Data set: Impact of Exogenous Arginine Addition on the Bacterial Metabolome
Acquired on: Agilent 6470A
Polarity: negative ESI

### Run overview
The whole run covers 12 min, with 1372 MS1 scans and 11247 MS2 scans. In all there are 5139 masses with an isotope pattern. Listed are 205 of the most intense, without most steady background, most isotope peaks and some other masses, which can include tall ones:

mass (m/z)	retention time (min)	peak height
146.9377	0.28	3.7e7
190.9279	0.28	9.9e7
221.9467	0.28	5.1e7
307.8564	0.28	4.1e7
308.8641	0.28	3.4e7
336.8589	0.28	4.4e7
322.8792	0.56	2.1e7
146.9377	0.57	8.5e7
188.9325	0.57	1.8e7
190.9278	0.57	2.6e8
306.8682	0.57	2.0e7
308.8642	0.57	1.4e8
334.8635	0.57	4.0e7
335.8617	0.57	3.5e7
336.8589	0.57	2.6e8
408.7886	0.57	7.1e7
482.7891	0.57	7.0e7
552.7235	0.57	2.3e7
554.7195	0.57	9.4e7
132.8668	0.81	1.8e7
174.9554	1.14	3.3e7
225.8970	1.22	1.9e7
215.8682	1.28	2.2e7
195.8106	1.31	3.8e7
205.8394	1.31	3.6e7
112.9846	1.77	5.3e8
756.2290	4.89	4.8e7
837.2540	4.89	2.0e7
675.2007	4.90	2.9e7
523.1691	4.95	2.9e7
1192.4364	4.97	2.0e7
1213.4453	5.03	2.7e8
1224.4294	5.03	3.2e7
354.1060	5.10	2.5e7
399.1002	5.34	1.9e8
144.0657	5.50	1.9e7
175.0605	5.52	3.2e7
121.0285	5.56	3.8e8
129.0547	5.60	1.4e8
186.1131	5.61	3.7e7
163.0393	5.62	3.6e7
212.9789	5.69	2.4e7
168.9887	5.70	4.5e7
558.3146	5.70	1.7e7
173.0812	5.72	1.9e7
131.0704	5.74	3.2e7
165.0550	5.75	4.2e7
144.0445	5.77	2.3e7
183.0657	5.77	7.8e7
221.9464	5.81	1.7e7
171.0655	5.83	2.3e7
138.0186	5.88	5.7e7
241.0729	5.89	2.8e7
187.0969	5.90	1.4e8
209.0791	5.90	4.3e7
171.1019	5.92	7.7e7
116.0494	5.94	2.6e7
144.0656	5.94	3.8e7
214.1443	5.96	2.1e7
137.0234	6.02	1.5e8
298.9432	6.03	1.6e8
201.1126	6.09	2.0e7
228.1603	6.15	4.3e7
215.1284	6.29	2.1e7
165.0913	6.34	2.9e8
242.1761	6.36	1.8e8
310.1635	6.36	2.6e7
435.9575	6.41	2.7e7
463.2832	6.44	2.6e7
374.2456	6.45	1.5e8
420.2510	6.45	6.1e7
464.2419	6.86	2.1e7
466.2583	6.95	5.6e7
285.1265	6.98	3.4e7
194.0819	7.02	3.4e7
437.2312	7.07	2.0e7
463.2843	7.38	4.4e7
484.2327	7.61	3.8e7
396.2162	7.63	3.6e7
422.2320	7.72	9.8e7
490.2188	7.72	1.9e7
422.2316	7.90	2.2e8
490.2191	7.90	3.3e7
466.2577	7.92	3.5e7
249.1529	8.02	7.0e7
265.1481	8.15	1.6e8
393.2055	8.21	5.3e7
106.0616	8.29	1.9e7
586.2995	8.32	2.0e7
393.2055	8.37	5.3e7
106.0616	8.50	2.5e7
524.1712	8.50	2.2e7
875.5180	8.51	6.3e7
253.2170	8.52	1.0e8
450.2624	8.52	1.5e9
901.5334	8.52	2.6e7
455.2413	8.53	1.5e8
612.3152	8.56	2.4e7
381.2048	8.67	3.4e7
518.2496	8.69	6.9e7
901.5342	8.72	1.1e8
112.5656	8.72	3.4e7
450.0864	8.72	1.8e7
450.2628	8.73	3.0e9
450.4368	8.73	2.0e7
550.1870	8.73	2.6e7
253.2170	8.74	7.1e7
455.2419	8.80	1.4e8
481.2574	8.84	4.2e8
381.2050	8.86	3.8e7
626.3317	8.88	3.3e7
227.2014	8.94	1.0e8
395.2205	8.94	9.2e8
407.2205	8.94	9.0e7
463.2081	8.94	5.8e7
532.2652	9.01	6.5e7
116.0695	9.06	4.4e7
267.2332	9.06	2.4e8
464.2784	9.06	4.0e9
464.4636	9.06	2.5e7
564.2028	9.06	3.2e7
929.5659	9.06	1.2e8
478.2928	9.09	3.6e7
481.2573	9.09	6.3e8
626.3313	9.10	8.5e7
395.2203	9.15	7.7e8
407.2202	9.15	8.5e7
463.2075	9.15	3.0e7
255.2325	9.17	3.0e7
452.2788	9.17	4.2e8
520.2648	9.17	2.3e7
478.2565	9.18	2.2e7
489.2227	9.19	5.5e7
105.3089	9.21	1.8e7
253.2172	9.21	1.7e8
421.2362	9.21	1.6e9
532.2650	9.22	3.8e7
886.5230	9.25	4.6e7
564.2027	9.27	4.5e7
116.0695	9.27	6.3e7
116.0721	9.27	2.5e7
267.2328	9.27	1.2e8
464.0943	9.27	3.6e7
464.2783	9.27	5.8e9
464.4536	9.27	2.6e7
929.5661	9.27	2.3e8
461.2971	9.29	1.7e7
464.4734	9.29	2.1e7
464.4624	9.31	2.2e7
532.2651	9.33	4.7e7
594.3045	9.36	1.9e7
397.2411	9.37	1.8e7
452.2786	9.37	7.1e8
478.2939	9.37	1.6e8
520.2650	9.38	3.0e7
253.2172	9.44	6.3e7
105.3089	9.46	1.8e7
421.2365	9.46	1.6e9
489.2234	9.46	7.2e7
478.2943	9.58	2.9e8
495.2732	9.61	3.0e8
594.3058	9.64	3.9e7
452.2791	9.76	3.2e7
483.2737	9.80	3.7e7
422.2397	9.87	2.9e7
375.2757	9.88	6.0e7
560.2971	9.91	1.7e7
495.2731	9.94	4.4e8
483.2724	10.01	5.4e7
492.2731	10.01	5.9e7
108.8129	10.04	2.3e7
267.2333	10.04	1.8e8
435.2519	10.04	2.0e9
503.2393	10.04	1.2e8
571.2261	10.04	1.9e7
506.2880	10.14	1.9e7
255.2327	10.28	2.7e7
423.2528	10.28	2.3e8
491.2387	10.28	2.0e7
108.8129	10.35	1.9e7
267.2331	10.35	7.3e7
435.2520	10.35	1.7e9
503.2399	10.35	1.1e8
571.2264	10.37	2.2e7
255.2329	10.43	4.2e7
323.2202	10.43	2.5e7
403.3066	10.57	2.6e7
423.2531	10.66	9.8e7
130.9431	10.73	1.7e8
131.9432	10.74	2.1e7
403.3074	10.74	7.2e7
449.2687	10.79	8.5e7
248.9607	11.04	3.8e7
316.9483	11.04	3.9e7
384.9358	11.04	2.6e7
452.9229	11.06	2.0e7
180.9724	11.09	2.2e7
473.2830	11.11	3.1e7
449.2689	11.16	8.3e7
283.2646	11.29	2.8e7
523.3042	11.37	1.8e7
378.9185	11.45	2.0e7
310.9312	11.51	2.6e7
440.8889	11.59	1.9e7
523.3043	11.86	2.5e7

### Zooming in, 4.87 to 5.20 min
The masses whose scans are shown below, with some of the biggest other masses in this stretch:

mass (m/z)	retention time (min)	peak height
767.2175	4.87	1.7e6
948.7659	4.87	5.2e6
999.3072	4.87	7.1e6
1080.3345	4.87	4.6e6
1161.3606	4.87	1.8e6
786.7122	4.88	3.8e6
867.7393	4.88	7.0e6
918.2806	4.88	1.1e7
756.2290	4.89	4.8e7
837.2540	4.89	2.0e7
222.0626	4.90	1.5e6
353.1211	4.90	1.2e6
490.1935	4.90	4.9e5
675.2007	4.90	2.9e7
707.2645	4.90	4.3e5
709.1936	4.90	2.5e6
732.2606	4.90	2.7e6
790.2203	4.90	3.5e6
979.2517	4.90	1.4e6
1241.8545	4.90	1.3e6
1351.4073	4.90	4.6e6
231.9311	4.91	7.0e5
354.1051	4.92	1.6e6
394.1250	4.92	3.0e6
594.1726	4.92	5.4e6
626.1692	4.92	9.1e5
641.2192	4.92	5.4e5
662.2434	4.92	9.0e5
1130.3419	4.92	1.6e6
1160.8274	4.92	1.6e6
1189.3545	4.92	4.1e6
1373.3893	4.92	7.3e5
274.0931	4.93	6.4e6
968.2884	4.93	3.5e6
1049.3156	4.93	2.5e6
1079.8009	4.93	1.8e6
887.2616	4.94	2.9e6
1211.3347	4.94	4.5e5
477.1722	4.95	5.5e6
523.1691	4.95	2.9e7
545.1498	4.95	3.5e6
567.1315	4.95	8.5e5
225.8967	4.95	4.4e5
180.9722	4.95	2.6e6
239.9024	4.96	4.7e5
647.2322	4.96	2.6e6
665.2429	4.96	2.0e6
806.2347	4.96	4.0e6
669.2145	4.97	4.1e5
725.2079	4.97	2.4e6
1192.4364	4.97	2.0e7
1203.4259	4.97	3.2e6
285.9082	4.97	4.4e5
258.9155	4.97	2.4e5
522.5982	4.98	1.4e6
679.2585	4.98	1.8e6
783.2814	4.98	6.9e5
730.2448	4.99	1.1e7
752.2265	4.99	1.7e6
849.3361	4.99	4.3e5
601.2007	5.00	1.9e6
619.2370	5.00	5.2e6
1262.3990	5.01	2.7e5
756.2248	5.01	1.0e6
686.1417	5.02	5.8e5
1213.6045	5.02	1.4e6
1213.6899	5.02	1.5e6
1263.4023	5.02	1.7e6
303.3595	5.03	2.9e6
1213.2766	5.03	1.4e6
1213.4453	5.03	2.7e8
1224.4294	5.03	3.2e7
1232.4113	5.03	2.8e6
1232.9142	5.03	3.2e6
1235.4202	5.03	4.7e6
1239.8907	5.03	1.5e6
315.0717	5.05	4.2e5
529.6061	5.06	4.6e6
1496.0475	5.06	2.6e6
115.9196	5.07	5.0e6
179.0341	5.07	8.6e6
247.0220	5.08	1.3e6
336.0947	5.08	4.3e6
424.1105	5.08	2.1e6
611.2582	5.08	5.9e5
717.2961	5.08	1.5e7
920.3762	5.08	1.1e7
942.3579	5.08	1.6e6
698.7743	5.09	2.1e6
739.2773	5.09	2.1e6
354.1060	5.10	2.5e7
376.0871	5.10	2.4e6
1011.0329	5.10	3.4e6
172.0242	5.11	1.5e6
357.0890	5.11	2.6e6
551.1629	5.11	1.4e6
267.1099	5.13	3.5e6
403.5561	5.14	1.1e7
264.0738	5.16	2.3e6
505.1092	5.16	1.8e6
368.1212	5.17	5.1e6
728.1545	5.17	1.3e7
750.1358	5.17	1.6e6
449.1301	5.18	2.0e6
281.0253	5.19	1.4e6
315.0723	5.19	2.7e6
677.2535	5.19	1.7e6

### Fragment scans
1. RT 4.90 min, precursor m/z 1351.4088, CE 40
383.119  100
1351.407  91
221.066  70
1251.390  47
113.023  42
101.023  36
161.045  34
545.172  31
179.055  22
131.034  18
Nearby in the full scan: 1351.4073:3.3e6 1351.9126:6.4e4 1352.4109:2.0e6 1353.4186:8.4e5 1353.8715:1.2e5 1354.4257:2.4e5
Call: No confident match or formula.

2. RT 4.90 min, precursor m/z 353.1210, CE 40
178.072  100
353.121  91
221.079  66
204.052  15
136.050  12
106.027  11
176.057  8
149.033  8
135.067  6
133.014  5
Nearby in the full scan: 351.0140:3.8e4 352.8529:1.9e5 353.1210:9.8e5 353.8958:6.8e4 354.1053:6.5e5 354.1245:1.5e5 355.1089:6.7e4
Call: C13H17N6O6-; most likely C13H18N6O6 as [M-H]-. No structure assigned. Class: Purine nucleosides.

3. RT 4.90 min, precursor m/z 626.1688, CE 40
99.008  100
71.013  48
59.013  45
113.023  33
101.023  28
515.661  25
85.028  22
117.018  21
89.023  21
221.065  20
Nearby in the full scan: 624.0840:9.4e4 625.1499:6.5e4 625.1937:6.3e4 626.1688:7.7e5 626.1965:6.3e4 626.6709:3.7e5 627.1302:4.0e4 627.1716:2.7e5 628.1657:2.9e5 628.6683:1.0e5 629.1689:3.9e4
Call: Tentative composition C21H37ClNO18-.

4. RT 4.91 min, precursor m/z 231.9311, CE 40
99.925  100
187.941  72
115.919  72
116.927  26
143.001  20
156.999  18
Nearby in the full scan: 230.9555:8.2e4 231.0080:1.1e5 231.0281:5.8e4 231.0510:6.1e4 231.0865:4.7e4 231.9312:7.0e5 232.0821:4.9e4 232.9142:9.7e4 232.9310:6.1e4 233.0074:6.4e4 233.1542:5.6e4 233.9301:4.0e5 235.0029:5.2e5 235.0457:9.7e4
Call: Reads as inorganic or metal-containing ion.

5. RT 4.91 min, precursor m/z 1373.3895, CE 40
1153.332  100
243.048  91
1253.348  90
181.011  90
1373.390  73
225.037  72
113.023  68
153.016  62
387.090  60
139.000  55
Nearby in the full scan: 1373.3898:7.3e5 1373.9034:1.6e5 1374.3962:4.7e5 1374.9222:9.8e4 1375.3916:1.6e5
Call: Unknown.

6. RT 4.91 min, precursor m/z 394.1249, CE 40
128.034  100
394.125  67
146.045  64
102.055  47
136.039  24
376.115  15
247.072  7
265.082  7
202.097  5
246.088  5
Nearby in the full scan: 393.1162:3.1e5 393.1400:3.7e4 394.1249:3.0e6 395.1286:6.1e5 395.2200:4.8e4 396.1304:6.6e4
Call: C17H20N3O8-; most likely C17H21N3O8 as [M-H]-. No structure assigned. Class: Carboxylic acids and derivatives.
Ranked candidates for C17H21N3O8 [M-H]-:
Nc1ccc(C(=O)NC(CCC(=O)O)C(=O)NC(CCC(=O)O)C(=O)O)cc1 (0.08)
Nc1ccc(C(=O)NC(CCC(=O)NC(CCC(=O)O)C(=O)O)C(=O)O)cc1 (in silico) (0.07)
something else (0.85)

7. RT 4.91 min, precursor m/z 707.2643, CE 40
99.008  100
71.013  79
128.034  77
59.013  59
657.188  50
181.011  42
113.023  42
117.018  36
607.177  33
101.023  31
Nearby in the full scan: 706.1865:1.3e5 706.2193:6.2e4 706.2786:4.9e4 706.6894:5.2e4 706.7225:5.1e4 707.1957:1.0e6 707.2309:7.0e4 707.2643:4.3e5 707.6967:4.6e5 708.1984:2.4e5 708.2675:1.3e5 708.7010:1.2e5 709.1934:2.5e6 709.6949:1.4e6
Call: Unassigned. The spectrum may be mixed.

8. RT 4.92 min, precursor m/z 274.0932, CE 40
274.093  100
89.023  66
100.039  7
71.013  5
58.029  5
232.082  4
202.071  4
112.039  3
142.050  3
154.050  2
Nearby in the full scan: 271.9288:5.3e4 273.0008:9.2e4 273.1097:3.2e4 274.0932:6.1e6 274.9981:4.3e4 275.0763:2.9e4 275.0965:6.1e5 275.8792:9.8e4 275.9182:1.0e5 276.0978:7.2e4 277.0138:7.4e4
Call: Peaks explained: 232.082 C9H14NO6-, 202.071 C8H12NO5-, 100.039 C4H6NO2-, 89.023 C3H5O3-, 71.013 C3H3O2-, 58.029 C2H4NO-. Ion formula C11H16NO7-; adduct and structure open.

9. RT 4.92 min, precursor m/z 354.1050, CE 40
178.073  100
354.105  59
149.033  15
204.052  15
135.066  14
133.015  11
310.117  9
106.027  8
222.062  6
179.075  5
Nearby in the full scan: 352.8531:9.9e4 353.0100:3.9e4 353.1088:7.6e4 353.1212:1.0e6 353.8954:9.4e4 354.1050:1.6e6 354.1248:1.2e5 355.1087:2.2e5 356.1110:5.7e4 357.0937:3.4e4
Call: Assigned product ions: 204.052 C8H6N5O2-, 178.073 C7H8N5O-. Ion formula C13H16N5O7-; adduct and structure open. Class: Purine nucleosides.

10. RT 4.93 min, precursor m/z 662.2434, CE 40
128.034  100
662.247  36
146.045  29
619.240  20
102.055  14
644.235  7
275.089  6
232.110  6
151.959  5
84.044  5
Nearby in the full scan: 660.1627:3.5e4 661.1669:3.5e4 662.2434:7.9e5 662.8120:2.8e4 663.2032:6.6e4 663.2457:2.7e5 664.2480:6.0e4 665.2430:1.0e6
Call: Assigned product ions: 619.240 C29H36FN4O10-, 146.045 C5H8NO4-, 128.034 C5H6NO3-. Ion C30H37FN5O11-; neutral C30H38FN5O11, RDBE 14; structure open.

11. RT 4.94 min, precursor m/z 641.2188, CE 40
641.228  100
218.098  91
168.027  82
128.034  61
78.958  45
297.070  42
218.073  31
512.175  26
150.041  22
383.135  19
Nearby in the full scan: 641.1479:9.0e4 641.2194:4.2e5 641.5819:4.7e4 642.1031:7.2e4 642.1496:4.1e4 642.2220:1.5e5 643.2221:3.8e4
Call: Precursor loses C5H7NO3 to 512.175.

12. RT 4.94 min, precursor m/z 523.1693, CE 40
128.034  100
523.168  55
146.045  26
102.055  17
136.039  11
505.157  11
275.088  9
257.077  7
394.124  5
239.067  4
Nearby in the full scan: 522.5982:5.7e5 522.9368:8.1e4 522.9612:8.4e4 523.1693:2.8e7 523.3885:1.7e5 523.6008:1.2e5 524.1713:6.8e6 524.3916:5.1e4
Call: C22H27N4O11-; most likely C22H28N4O11 as [M-H]-. No structure assigned.
Ranked candidates for C22H28N4O11 [M-H]-:
Nc1ccc(C(=O)NC(CCC(=O)NC(CCC(=O)NC(CCC(=O)O)C(=O)O)C(=O)O)C(=O)O)cc1 (0.49)
Nc1ccc(C(=O)NC(CCC(=O)O)C(=O)NC(CCC(=O)O)C(=O)NC(CCC(=O)O)C(=O)O)cc1 (0.03)
something else (0.48)

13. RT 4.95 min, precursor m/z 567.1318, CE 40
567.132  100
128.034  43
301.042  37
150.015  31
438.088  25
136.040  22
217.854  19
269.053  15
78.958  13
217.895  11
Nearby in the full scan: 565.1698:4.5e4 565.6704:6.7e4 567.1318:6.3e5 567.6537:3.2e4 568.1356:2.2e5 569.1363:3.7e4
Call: Precursor loses C5H7NO3 to 438.088.

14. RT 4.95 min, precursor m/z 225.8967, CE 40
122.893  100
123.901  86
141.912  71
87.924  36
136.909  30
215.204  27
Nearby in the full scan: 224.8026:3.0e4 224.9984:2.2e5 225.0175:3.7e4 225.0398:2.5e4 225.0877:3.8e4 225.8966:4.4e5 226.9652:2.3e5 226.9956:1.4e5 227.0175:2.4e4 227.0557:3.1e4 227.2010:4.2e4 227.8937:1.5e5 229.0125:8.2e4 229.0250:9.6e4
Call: Reads as inorganic or metal-containing ion.

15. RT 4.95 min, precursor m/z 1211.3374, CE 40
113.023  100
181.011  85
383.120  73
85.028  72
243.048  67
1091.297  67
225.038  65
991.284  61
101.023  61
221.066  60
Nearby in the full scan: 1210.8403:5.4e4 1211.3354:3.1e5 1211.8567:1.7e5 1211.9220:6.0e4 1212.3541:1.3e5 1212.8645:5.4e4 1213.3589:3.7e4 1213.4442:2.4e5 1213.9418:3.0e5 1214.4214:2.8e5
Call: Unknown.

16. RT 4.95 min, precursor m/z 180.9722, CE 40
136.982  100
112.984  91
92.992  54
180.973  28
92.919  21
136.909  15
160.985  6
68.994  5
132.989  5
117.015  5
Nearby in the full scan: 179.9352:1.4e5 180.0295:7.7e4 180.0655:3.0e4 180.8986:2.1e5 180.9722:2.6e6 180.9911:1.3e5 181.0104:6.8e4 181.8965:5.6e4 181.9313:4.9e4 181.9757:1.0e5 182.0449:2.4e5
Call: Reads as inorganic or metal-containing ion.

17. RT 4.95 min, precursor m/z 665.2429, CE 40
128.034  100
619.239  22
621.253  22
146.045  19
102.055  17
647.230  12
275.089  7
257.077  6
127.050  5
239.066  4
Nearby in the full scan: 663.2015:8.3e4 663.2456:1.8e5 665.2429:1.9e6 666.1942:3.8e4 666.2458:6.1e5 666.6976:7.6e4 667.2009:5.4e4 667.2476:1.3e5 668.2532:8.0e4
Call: Assigned ions: 619.239 C31H38F2N2O7P-, 128.034 C5H6NO3-. Level 4: C32H40F2N2O9P-.

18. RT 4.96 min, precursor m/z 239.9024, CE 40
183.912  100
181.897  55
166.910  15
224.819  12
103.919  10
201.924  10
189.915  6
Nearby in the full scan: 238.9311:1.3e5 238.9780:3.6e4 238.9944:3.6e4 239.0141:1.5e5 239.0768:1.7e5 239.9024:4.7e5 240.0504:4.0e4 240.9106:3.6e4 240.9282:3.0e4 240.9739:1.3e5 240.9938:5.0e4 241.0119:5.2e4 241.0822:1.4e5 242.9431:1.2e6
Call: Reads as inorganic or metal-containing ion.

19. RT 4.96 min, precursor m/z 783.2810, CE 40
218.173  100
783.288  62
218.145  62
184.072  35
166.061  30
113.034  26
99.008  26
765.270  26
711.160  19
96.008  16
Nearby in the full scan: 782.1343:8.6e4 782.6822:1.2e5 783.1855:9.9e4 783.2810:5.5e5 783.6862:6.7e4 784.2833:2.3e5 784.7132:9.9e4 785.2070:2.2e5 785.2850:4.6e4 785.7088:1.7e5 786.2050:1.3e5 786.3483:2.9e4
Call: Unknown.

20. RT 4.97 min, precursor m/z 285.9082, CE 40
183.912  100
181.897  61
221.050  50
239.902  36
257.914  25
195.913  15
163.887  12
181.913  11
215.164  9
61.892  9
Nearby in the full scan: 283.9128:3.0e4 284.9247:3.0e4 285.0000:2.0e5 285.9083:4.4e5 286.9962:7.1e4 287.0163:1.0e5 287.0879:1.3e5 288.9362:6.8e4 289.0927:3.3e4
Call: Reads as inorganic or metal-containing ion.

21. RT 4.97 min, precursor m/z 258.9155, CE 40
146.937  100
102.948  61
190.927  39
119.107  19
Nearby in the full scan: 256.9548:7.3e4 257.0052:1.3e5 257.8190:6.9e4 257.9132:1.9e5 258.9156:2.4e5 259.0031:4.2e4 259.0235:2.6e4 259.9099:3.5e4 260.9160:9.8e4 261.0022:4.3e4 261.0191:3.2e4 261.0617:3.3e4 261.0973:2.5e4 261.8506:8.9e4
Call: Reads as inorganic or metal-containing ion.

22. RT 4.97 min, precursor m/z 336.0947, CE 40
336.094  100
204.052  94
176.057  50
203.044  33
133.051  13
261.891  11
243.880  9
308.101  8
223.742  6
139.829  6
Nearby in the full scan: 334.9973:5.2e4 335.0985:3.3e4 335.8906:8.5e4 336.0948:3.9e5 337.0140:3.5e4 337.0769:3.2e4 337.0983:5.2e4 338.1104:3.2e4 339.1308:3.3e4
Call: Fragments: 204.052 C8H6N5O2-, 203.044 C10H7N2O3-, 176.057 C7H6N5O-, 133.051 C6H5N4-. C13H14N5O6-; most likely C13H15N5O6 as [M-H]-. No structure assigned. Class: Purine nucleosides.

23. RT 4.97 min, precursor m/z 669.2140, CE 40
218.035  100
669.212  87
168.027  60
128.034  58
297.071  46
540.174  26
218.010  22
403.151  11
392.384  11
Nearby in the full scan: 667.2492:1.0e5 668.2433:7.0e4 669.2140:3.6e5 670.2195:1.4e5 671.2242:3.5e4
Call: Candidate ion formulas, none certain: C29H37N2O16-, score 0.11.

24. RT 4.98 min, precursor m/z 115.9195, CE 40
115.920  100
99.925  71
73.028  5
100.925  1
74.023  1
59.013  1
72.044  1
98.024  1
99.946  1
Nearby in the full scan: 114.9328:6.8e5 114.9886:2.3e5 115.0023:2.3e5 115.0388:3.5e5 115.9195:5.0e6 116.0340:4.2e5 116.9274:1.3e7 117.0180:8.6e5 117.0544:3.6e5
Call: Reads as inorganic or metal-containing ion. A better scan would help confirm this.

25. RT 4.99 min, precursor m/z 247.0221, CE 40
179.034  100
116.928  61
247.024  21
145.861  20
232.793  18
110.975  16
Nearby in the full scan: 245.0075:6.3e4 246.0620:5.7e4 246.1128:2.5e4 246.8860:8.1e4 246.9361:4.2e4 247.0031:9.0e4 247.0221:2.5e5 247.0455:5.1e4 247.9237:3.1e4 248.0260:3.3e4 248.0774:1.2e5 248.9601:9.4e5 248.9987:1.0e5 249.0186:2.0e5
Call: Tentative composition C10H8NaO6-. This ion alone may not settle the call. The spectrum may be mixed.

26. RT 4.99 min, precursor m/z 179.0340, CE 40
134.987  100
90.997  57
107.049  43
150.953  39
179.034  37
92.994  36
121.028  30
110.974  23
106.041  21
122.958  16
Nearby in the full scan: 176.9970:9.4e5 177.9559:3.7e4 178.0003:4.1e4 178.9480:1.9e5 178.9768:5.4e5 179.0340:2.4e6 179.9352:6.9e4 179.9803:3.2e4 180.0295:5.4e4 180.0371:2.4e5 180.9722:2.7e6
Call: C9H7O4-; most likely C9H8O4 as [M-H]-. No structure assigned. Much of the strong signal is not assigned to this ion.

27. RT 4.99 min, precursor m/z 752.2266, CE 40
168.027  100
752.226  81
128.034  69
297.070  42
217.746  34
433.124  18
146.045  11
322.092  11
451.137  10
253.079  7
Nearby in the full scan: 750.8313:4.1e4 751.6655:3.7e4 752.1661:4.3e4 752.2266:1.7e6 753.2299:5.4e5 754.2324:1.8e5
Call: Candidate ion formulas, none certain: C41H39NO11P-, score 0.28.

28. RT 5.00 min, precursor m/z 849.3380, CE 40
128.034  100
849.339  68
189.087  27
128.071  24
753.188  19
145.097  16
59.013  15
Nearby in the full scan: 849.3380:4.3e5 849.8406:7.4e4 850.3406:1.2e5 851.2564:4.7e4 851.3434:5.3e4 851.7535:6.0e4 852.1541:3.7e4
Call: Unassigned.

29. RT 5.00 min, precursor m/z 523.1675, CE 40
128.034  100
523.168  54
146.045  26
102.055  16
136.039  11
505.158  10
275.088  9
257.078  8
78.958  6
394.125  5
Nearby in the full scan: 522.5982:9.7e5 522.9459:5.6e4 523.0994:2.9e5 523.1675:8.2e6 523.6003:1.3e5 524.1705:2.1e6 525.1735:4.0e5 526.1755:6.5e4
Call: Fragment formulas: 275.088 C10H15N2O7-, 257.078 C10H13N2O6-, 146.045 C5H8NO4-, 136.039 C7H6NO2-, 128.034 C5H6NO3-, 102.055 C4H8NO2-. C22H27N4O11-; most likely C22H28N4O11 as [M-H]-. No structure assigned.
Ranked candidates for C22H28N4O11 [M-H]-:
Nc1ccc(C(=O)NC(CCC(=O)NC(CCC(=O)NC(CCC(=O)O)C(=O)O)C(=O)O)C(=O)O)cc1 (0.49)
Nc1ccc(C(=O)NC(CCC(=O)O)C(=O)NC(CCC(=O)O)C(=O)NC(CCC(=O)O)C(=O)O)cc1 (0.03)
something else (0.48)

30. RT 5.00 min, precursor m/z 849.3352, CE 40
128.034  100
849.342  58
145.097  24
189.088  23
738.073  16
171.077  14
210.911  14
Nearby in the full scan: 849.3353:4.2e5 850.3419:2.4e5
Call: Unassigned.

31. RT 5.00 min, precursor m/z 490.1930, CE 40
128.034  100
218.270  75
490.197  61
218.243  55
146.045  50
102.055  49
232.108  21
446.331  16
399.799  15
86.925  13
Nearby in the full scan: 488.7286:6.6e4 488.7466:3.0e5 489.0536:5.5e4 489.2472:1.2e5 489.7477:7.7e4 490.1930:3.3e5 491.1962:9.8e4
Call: No annotation.

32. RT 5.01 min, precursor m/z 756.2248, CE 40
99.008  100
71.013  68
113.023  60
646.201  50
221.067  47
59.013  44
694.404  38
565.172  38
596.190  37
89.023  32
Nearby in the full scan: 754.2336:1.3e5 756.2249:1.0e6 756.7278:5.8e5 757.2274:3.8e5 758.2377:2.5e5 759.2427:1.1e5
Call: Unknown.

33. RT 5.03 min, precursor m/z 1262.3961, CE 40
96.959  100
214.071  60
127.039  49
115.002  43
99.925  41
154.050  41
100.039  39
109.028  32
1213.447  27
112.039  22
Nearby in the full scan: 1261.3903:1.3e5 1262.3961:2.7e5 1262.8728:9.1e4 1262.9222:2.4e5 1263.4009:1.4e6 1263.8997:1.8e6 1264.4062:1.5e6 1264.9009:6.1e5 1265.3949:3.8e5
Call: Unassigned. The spectrum may be mixed.

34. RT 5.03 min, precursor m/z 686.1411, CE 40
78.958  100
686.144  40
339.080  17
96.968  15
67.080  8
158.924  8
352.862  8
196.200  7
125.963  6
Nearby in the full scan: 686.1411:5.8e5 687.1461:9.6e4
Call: Fragment formulas: 96.968 H2O4P-, 78.958 O3P-. 3'-Dephosphocoenzyme A, CC(C)(COP(=O)(O)OP(=O)(O)OCC1OC(n2cnc3c(N)ncnc32)C(O)C1O)C(O)C(=O)NCCC(=O)NCCS; C21H35N7O13P2S, [M-H]-. No standard was run. Class: Purine nucleotides.
Ranked candidates for C21H35N7O13P2S [M-H]-:
3'-Dephosphocoenzyme A, CC(C)(COP(=O)(O)OP(=O)(O)OCC1OC(n2cnc3c(N)ncnc32)C(O)C1O)C(O)C(=O)NCCC(=O)NCCS (0.93)
something else (0.07)

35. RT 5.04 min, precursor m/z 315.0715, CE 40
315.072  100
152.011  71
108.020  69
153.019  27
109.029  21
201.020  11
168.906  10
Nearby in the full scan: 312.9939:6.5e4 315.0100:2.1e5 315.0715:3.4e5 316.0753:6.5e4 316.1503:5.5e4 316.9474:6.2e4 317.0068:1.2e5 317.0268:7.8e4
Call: Fragments: 153.019 C7H5O4-, 109.029 C6H5O2-. C13H15O9-; most likely C13H16O9 as [M-H]-. No structure assigned. Class: Organooxygen compounds.
Ranked candidates for C13H16O9 [M-H]-:
gentisic acid 5-O-beta-glucoside, O=C(O)c1cc(OC2OC(CO)C(O)C(O)C2O)ccc1O (0.15)
Protocatechuic acid 4-O-beta-glucoside, O=C(O)c1ccc(OC2OC(CO)C(O)C(O)C2O)c(O)c1 (0.04)
2,3-dihydroxybenzoic acid 3-O-glucoside, O=C(O)c1cccc(OC2OC(CO)C(O)C(O)C2O)c1O (0.03)
2,5-dihydroxybenzoic acid 2-O-glucoside, O=C(O)c1cc(O)ccc1OC1OC(CO)C(O)C(O)C1O (0.03)
something else (0.75)

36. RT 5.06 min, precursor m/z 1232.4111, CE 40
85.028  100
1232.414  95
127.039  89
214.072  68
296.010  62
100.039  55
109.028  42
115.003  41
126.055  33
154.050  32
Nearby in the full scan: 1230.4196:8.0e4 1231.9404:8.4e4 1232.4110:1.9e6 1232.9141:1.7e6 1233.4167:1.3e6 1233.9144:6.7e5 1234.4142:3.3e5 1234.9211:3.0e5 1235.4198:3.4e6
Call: No annotation.

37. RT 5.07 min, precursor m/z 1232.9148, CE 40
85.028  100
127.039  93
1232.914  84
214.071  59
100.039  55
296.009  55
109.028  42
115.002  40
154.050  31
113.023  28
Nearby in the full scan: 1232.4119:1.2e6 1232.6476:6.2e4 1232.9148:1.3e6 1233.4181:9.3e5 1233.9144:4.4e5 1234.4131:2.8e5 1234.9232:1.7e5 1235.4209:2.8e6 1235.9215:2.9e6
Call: No confident match or formula. The spectrum may be mixed.

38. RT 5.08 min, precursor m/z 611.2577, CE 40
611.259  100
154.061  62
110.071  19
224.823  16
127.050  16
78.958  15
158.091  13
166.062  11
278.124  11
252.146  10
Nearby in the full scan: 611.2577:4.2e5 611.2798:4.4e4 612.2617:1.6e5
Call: Not annotated.

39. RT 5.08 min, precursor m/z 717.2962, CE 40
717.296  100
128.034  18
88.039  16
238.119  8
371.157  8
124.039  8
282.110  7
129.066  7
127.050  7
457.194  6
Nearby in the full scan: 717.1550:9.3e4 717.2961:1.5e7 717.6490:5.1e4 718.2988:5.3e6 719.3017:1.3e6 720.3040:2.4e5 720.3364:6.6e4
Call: Not annotated.

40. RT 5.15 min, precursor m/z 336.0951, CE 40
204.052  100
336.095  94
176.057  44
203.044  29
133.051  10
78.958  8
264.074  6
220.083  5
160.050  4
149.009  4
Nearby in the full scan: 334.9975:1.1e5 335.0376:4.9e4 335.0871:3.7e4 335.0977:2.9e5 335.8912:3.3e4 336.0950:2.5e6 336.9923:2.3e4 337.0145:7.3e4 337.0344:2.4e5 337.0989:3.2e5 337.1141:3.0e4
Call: Assigned ions: 220.083 C9H10N5O2-, 204.052 C8H6N5O2-, 203.044 C10H7N2O3-, 176.057 C7H6N5O-, 160.050 C8H6N3O-, 133.051 C6H5N4-. C13H14N5O6-; most likely C13H15N5O6 as [M-H]-. No structure assigned. Class: Purine nucleosides.

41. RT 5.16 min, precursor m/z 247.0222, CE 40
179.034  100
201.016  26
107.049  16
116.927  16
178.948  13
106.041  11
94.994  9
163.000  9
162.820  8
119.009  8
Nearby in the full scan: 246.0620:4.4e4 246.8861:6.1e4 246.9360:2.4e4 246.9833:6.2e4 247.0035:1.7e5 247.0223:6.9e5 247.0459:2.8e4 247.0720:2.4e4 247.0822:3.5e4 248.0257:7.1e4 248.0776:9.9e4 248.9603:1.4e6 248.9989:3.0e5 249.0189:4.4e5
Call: Appears at about the same time as scan 26, and the two masses fit one molecule, C9H8O4, as [M-H]- there and [M-H+HCOONa]- here. That would make the ion C10H8NaO6-.

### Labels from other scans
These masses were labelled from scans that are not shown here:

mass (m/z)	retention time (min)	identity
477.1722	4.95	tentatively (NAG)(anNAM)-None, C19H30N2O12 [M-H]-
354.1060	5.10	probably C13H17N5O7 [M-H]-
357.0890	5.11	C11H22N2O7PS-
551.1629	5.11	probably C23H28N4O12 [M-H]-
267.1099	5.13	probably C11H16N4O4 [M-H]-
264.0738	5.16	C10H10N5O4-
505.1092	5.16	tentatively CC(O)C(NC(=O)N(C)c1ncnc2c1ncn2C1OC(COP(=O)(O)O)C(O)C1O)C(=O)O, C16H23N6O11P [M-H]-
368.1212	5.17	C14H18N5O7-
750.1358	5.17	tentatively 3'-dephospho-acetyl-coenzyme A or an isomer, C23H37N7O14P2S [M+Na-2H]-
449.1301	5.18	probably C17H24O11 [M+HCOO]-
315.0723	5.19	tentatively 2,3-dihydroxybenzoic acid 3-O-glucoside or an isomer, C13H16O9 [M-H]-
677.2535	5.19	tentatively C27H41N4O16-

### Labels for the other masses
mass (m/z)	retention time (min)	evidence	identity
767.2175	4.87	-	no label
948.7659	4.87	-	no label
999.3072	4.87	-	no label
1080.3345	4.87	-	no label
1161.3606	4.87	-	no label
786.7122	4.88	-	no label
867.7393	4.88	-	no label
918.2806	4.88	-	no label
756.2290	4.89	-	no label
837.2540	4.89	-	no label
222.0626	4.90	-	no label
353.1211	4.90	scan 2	probably C13H18N6O6 [M-H]-
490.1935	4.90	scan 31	no label
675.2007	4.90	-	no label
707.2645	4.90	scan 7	no label
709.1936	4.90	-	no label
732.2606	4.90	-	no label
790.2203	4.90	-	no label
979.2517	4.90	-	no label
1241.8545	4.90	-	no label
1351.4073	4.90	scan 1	no label
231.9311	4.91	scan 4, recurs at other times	probably an inorganic or metal-containing ion (perhaps background, or a peak's tail)
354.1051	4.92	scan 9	C13H16N5O7-
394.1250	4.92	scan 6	probably C17H21N3O8 [M-H]-
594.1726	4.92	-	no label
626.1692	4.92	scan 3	tentatively C21H37ClNO18-
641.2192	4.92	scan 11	no label
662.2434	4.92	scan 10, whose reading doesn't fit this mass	no label
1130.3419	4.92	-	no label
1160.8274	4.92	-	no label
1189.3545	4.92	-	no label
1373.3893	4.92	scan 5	no label
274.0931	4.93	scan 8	C11H16NO7-
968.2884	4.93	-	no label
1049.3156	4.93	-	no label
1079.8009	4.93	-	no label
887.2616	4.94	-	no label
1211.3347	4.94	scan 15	no label
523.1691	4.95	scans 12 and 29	probably C22H28N4O11 [M-H]-
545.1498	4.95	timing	probably [M+Na-2H]- of the molecule that gives 523.1691 (C22H28N4O11)
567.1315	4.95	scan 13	no label
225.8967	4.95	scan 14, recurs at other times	probably an inorganic or metal-containing ion (perhaps background, or a peak's tail)
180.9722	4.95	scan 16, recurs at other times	probably an inorganic or metal-containing ion (perhaps background, or a peak's tail)
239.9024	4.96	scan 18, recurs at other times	probably an inorganic or metal-containing ion (perhaps background, or a peak's tail)
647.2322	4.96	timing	probably an in-source fragment of the molecule that gives 665.2429 (C32H40F2N2O9P-)
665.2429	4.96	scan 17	C32H40F2N2O9P-
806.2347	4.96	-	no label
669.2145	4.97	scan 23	no label
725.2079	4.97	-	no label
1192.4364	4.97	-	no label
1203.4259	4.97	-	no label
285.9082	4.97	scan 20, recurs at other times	probably an inorganic or metal-containing ion (perhaps background, or a peak's tail)
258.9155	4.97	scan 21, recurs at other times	probably an inorganic or metal-containing ion (perhaps background, or a peak's tail)
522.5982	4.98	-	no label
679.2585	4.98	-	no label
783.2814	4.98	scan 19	no label
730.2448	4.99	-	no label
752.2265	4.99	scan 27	no label
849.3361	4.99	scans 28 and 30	no label
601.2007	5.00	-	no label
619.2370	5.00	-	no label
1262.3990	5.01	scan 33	no label
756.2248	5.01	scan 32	no label
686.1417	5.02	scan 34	3'-Dephosphocoenzyme A, C21H35N7O13P2S [M-H]-
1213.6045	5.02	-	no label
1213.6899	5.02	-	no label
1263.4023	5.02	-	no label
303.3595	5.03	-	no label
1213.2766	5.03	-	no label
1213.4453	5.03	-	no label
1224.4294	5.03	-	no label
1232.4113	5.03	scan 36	no label
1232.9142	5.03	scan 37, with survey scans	probably an isotope peak of 1232.4113
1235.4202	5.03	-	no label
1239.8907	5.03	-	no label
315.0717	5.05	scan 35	probably C13H16O9 [M-H]-
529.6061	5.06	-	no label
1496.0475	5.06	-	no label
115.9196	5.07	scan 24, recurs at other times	probably an inorganic or metal-containing ion (perhaps background, or a peak's tail)
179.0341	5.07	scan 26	probably C9H8O4 [M-H]- (the spectrum may be mixed)
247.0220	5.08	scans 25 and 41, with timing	probably [M-H+HCOONa]- of the molecule that gives 179.0341 (C9H8O4)
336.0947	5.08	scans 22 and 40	probably C13H15N5O6 [M-H]-
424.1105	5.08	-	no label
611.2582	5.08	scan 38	no label
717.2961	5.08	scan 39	no label
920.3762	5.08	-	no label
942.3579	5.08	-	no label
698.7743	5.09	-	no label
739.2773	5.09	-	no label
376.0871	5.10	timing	probably [M+Na-2H]- of the molecule that gives 354.1060 (C13H17N5O7)
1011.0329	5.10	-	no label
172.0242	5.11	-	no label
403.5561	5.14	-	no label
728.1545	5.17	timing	probably [M-H]- of the molecule that gives 750.1358 (tentatively 3'-dephospho-acetyl-coenzyme A or an isomer)
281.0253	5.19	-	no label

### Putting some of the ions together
- At 4.95 min, 2 masses probably come from one molecule, C22H28N4O11: 523.1691 [M-H]- and 545.1498 [M+Na-2H]-.
- At 5.07 min, 2 masses probably come from one molecule, C9H8O4: 179.0341 [M-H]- and 247.0220 [M-H+HCOONa]-.
- At 5.10 min, 2 masses probably come from one molecule, C13H17N5O7: 354.1060 [M-H]- and 376.0871 [M+Na-2H]-.
- At 5.17 min, 2 masses probably come from one molecule, tentatively 3'-dephospho-acetyl-coenzyme A or an isomer (C23H37N7O14P2S): 750.1358 [M+Na-2H]- and 728.1545 [M-H]-.